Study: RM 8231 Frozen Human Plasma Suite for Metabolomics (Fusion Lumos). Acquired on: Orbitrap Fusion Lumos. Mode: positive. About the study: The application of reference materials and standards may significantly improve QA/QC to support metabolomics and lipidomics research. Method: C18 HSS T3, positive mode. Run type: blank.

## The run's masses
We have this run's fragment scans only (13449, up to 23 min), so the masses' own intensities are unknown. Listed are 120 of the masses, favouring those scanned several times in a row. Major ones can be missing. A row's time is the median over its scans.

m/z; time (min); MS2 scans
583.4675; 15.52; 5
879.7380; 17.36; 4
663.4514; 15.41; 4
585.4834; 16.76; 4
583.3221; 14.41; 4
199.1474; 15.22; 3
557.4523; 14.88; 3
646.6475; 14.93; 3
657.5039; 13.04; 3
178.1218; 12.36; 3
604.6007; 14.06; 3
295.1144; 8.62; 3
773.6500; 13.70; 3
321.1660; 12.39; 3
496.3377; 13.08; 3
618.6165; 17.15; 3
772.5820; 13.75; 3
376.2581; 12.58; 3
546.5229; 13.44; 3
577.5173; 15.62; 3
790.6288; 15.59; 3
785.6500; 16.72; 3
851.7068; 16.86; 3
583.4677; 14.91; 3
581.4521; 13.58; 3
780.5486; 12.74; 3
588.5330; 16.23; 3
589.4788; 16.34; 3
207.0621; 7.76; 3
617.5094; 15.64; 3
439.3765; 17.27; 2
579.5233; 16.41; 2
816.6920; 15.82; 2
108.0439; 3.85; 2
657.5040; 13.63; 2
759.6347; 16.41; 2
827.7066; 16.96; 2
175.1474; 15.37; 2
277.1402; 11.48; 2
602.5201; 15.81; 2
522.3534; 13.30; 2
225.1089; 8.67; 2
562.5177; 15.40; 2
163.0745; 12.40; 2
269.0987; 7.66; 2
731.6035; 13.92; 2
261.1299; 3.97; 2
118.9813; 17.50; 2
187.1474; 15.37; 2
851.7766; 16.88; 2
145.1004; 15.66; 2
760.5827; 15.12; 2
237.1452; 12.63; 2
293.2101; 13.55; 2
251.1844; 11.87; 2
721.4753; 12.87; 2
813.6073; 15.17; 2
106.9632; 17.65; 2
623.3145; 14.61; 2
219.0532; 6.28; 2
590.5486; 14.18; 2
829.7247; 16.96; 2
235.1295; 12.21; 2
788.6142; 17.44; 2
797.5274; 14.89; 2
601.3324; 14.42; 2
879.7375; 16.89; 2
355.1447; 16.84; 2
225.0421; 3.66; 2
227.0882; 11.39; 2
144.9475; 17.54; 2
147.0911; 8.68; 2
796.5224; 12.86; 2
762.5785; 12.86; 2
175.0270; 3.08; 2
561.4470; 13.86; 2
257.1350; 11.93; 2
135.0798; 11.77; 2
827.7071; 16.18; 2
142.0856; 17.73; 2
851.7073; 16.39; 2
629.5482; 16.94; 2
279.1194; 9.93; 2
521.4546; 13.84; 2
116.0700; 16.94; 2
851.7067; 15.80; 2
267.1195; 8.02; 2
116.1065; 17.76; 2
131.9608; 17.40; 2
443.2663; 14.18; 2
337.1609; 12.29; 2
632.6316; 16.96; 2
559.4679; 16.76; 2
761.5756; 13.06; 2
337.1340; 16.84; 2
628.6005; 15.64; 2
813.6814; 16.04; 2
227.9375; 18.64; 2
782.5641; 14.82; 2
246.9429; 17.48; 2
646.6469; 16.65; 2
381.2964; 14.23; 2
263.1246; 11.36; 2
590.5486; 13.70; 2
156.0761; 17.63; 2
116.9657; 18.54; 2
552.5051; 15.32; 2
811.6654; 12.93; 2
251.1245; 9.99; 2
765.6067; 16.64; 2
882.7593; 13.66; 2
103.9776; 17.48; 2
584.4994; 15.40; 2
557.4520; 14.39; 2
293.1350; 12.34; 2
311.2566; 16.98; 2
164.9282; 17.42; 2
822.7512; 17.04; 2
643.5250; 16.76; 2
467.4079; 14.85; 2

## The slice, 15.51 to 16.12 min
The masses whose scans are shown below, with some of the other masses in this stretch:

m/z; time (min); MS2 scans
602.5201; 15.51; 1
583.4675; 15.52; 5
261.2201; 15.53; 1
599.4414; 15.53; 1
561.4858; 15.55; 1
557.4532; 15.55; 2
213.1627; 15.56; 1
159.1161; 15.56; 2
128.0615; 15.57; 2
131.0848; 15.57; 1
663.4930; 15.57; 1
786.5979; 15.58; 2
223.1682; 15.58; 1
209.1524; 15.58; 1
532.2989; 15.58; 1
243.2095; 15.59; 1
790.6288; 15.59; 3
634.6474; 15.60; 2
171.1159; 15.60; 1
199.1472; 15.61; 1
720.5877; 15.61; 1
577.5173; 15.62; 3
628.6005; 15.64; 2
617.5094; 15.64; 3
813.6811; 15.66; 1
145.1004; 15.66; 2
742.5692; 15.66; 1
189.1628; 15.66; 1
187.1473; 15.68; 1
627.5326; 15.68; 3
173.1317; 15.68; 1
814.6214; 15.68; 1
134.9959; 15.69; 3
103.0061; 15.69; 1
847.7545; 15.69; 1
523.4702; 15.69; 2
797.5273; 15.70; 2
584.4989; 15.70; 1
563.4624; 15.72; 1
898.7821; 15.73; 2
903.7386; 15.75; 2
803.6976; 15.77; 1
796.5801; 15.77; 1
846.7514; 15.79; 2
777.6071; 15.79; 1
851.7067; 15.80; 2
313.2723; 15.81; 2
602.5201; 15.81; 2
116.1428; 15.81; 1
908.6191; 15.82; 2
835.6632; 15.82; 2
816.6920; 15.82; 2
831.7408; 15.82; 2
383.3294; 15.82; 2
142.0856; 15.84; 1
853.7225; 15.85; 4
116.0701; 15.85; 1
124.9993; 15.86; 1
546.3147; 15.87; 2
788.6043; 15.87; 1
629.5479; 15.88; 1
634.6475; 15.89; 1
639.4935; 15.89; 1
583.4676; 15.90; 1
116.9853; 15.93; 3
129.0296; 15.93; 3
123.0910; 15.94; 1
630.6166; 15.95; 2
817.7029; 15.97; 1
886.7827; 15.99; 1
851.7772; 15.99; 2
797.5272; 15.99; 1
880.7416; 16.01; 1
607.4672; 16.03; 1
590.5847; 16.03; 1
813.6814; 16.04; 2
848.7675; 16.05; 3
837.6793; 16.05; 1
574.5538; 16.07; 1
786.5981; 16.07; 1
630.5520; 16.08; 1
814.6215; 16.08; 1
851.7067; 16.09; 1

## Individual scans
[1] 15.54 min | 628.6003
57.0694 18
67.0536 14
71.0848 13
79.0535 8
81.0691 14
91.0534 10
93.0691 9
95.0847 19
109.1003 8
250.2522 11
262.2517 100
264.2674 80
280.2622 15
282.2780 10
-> Cer 42:3;O2, C42H79NO3, [M+H-H2O]+; ceramide by its class-specific fragments. Only the total of carbons and double bonds is known.

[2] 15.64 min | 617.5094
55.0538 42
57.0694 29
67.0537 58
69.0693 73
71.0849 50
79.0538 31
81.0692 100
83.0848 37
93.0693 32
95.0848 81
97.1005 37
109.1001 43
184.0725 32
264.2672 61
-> By mass alone: 95.0848 C7H11+, 81.0692 C6H9+, 71.0849 C5H11+, 69.0693 C5H9+, 67.0537 C5H7+. Formula candidates: C34H69N2O7+ 0.09.

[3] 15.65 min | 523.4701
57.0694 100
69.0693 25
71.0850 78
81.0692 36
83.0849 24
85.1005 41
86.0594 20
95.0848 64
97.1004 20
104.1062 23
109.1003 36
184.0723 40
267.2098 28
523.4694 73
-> By mass alone: 95.0848 C7H11+, 85.1005 C6H13+, 81.0692 C6H9+, 71.0850 C5H11+, 57.0694 C4H9+.

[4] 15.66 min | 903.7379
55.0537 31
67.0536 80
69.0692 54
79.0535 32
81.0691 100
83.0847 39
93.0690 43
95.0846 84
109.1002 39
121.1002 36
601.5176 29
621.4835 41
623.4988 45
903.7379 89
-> Likely formula C57H100O6 ([M+Na]+, ion C57H100NaO6+). Likely class: Glycerolipids.

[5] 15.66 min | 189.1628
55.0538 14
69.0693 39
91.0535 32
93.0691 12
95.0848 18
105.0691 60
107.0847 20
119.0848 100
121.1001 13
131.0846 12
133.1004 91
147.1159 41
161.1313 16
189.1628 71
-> Ion formula C14H21+; adduct and structure open.

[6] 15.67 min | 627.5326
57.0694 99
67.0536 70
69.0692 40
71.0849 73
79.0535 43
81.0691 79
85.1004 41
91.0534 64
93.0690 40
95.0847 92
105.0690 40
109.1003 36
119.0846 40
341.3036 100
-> Tentative composition C41H71O4+.

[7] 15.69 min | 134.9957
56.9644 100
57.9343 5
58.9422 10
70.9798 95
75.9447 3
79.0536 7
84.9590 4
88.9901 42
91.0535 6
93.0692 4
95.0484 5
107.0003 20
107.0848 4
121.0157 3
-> Reads as calcium adduct ion (CaC2H7O4+).

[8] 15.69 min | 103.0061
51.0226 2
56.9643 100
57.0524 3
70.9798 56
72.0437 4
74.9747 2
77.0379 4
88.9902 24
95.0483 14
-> Reads as calcium adduct ion (CaC2H7O2+).

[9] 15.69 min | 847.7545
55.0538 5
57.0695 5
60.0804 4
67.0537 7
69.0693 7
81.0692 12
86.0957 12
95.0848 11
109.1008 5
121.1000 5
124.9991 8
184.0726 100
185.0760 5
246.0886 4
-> By mass alone: 95.0848 C7H11+, 86.0957 C5H12N+, 81.0692 C6H9+, 69.0693 C5H9+, 67.0537 C5H7+.

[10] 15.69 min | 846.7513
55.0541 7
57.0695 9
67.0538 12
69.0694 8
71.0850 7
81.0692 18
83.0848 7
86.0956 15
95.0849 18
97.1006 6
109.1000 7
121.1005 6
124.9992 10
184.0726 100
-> By mass alone: 95.0849 C7H11+, 86.0956 C5H12N+, 81.0692 C6H9+, 67.0538 C5H7+, 57.0695 C4H9+.

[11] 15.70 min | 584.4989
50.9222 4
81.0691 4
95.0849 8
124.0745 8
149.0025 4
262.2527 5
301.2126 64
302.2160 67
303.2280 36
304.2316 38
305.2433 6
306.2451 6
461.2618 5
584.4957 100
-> By mass alone: 124.0745 C7H10NO+, 95.0849 C7H11+, 81.0691 C6H9+.

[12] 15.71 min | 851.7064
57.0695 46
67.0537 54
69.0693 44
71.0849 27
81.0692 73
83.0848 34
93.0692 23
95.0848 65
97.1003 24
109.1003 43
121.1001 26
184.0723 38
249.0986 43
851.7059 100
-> By mass alone: 95.0848 C7H11+, 81.0692 C6H9+, 69.0693 C5H9+, 67.0537 C5H7+, 57.0695 C4H9+.

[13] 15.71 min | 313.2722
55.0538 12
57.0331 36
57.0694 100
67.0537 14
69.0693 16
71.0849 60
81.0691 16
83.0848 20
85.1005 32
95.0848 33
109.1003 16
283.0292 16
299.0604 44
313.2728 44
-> A weak lead: MG 16:0, C19H38O4, [M+H-H2O]+.

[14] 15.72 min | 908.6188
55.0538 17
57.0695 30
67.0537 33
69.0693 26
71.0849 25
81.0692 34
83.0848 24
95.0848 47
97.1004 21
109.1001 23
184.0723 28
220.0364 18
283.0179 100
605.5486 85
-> Likely formula C47H90NO13P ([M+H]+, ion C47H91NO13P+). Likely class: Glycerophospholipids.
Chance of each structure for C47H90NO13P [M+H]+:
  CCCCCCCCC=CCCCCCCCC(=O)OC(COC(=O)CCCCCCCCCCCCCCCCC)COP(=O)(O)OCCNCC1(O)OCC(O)C(O)C1O (in silico) 20%
  not listed 80%

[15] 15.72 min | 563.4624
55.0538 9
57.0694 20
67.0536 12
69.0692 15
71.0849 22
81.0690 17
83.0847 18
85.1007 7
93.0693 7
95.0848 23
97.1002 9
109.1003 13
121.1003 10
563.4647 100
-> Tentative composition C35H63O5+.

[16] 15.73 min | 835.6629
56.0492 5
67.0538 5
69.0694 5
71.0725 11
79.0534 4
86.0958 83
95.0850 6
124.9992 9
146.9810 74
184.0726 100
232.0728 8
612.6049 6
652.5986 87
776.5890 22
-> Ion formula C47H93N2NaO6P+; adduct and structure open. Likely class: Sphingolipids.

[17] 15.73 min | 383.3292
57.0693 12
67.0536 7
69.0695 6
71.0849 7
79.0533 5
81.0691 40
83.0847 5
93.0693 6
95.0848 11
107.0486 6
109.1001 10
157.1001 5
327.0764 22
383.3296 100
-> Tentatively 3,5-cholestadien-7-one, CC(C)CCCC(C)C1CCC2C3C(=O)C=C4C=CCCC4(C)C3CCC12C or a related isomer (C27H42O, [M+H]+). Likely class: Steroids and steroid derivatives.
Chance of each structure for C27H42O [M+H]+:
  3,5-cholestadien-7-one, CC(C)CCCC(C)C1CCC2C3C(=O)C=C4C=CCCC4(C)C3CCC12C 41%
  CC(C)CCCC(C)C1CCC2C3=CC=C4CC(=O)CCC4(C)C3CCC21C 20%
  CC(C)CCCC(C)C1CCC2C3=CC(=O)C4CC=CCC4(C)C3CCC21C 6%
  not listed 33%

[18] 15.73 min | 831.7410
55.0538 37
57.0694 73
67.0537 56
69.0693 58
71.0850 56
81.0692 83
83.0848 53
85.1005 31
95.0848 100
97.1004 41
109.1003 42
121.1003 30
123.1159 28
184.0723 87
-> By mass alone: 95.0848 C7H11+, 81.0692 C6H9+, 71.0850 C5H11+, 69.0693 C5H9+, 57.0694 C4H9+.

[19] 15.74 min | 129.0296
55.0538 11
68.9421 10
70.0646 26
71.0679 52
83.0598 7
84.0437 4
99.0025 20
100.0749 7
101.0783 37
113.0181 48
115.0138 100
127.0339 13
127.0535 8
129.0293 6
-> Reads as magnesium adduct ion (MgC6H5N2+).

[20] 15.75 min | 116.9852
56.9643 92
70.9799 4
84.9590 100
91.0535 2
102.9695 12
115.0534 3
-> Reads as inorganic or metal-containing ion.

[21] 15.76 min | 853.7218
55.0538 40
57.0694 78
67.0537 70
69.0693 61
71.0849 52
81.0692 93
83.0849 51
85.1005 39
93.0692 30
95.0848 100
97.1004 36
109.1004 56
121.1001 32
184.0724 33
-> By mass alone: 95.0848 C7H11+, 81.0692 C6H9+, 69.0693 C5H9+, 67.0537 C5H7+, 57.0694 C4H9+.

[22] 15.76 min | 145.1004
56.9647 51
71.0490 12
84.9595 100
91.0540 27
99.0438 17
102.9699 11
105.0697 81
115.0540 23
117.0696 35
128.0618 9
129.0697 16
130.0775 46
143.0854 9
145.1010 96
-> Mass differences fit C2H4 to 117.0696. Ion formula C11H13+; adduct and structure open.

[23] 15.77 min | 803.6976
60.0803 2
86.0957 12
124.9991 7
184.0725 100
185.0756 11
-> Fragments are those of a sphingomyelin. Mass fits SM 41:0;O2, C46H95N2O6P, as [M+H]+.

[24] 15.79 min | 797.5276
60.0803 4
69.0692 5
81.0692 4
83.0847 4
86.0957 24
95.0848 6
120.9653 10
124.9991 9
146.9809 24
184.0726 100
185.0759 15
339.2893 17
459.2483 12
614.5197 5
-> By mass alone: 95.0848 C7H11+, 86.0957 C5H12N+.

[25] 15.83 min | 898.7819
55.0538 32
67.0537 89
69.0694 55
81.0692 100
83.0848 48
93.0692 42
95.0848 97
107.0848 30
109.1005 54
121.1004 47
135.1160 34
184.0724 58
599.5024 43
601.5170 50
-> Level 4: C57H104NO6+.

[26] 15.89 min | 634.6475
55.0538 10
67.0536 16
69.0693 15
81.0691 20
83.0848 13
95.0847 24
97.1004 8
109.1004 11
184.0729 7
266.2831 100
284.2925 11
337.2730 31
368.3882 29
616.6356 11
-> Ion formula C42H84NO2+; adduct and structure open.

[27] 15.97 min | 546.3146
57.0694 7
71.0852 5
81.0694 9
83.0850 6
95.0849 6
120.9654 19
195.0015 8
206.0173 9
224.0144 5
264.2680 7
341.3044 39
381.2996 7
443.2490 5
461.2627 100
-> Tentatively CCCCCCCCCCCCCCCCCC(=O)OCC(O)COP(=O)(O)OCCNC(C)=O or a related isomer (C25H50NO8P, [M+Na]+). Likely class: Glycerophospholipids.

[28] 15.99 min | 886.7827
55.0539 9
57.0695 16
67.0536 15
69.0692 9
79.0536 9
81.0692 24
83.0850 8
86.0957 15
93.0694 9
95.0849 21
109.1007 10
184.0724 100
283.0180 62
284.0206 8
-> By mass alone: 95.0849 C7H11+, 86.0957 C5H12N+, 81.0692 C6H9+, 67.0536 C5H7+, 57.0695 C4H9+.

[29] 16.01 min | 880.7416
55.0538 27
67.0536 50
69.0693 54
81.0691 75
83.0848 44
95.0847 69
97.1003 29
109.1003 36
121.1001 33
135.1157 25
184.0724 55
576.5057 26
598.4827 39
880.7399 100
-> By mass alone: 95.0847 C7H11+, 83.0848 C6H11+, 81.0691 C6H9+, 69.0693 C5H9+, 67.0536 C5H7+.

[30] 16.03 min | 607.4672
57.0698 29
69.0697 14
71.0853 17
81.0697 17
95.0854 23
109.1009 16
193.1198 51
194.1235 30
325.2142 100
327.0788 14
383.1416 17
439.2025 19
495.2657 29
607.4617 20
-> Tentative composition C33H68O7P+.

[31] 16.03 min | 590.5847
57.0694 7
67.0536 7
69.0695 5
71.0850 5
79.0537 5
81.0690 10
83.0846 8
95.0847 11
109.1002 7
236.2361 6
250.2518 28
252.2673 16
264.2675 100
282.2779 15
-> Lipid: Cer 18:1;O2/21:0 (C39H77NO3, [M+H-H2O]+).

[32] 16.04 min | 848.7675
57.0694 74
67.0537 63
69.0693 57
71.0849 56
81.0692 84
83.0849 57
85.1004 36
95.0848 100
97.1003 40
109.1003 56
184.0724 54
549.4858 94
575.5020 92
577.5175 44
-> [M+NH4]+ of TG 50:2, C53H98O6 (rule-based lipid annotation).

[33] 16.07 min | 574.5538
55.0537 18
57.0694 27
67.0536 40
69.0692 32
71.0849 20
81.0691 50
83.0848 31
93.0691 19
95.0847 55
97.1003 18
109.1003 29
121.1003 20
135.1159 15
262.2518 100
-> Ion formula C38H72NO2+; adduct and structure open. Likely class: Fatty Acyls. A better scan would help confirm this.

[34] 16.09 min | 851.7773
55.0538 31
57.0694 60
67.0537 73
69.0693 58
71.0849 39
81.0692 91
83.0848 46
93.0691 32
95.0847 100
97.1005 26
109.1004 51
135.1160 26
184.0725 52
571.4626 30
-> By mass alone: 95.0847 C7H11+, 81.0692 C6H9+, 69.0693 C5H9+, 67.0537 C5H7+, 57.0694 C4H9+.

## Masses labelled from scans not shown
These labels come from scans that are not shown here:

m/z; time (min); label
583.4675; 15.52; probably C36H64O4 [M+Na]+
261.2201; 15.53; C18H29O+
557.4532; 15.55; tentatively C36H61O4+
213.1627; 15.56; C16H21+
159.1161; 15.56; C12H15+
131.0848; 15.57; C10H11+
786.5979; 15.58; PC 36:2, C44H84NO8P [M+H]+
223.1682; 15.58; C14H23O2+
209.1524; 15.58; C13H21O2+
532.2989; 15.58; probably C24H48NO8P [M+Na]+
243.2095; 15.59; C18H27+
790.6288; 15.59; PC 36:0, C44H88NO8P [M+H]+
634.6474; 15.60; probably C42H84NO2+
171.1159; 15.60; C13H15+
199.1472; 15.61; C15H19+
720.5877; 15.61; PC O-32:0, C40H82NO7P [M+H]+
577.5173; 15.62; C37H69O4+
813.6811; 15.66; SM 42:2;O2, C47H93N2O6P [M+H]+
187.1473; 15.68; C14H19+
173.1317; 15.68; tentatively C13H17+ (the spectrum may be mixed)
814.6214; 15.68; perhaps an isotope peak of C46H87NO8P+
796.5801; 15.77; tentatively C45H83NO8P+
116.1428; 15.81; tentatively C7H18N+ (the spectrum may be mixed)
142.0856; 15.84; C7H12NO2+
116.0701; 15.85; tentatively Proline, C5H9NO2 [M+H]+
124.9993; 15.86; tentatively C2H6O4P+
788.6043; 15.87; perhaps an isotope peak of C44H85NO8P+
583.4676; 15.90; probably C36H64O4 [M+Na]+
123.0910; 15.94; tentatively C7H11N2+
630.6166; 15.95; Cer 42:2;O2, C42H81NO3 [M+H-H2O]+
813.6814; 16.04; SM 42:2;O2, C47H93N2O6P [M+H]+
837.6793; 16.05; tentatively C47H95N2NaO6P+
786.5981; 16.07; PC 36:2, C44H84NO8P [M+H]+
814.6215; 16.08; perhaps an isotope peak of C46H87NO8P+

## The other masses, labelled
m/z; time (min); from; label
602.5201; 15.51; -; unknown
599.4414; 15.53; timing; probably [M+K]+ of the molecule that gives 583.4675 (C36H64O4)
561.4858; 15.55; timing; probably [M+H]+ of the molecule that gives 583.4675 (C36H64O4)
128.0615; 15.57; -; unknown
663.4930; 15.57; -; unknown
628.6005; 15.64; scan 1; Cer 42:3;O2, C42H79NO3 [M+H-H2O]+
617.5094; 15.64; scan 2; unknown
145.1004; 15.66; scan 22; C11H13+
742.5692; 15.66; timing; probably [M+Na]+ of the molecule that gives 720.5877 (PC O-32:0)
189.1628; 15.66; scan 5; C14H21+
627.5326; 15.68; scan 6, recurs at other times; tentatively C41H71O4+ (perhaps background, or a peak's tail)
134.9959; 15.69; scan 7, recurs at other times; probably a calcium adduct ion (perhaps background, or a peak's tail)
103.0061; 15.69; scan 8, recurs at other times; probably a calcium adduct ion (perhaps background, or a peak's tail)
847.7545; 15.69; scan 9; unknown
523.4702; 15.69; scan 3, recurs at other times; unknown (perhaps background, or a peak's tail)
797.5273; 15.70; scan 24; unknown
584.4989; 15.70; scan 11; unknown
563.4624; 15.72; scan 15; tentatively C35H63O5+
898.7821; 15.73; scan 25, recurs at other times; C57H104NO6+ (perhaps background, or a peak's tail)
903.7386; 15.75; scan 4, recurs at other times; probably C57H100O6 [M+Na]+ (perhaps background, or a peak's tail)
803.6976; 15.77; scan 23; SM 41:0;O2, C46H95N2O6P [M+H]+
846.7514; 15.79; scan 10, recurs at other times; unknown (perhaps background, or a peak's tail)
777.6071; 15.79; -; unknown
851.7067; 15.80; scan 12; unknown
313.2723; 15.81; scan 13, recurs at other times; tentatively MG 16:0, C19H38O4 [M+H-H2O]+ (perhaps background, or a peak's tail)
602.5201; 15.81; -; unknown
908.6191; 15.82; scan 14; probably C47H90NO13P [M+H]+
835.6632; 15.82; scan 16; C47H93N2NaO6P+
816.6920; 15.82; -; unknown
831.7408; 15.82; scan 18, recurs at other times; unknown (perhaps background, or a peak's tail)
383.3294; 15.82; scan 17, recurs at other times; tentatively 3,5-cholestadien-7-one or an isomer, C27H42O [M+H]+ (perhaps background, or a peak's tail)
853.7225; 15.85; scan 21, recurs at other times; unknown (perhaps background, or a peak's tail)
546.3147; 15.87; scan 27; tentatively CCCCCCCCCCCCCCCCCC(=O)OCC(O)COP(=O)(O)OCCNC(C)=O or an isomer, C25H50NO8P [M+Na]+
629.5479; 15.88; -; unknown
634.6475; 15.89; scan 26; C42H84NO2+
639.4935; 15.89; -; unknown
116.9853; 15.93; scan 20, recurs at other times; probably an inorganic or metal-containing ion (perhaps background, or a peak's tail)
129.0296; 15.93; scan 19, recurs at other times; probably a magnesium adduct ion (perhaps background, or a peak's tail)
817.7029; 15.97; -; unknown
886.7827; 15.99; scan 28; unknown
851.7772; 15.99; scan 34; unknown
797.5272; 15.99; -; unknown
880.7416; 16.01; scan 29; unknown
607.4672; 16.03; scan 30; tentatively C33H68O7P+
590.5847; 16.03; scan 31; Cer 18:1;O2/21:0, C39H77NO3 [M+H-H2O]+
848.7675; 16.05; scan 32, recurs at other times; TG 50:2, C53H98O6 [M+NH4]+ (perhaps background, or a peak's tail)
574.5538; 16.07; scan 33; probably C38H72NO2+
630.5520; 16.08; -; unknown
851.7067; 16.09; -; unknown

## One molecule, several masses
- At 15.52 min, 3 masses probably come from one molecule, C36H64O4: 583.4675 [M+Na]+, 561.4858 [M+H]+ and 599.4414 [M+K]+.
- At 15.61 min, 2 masses probably come from one molecule, PC O-32:0 (C40H82NO7P): 720.5877 [M+H]+ and 742.5692 [M+Na]+.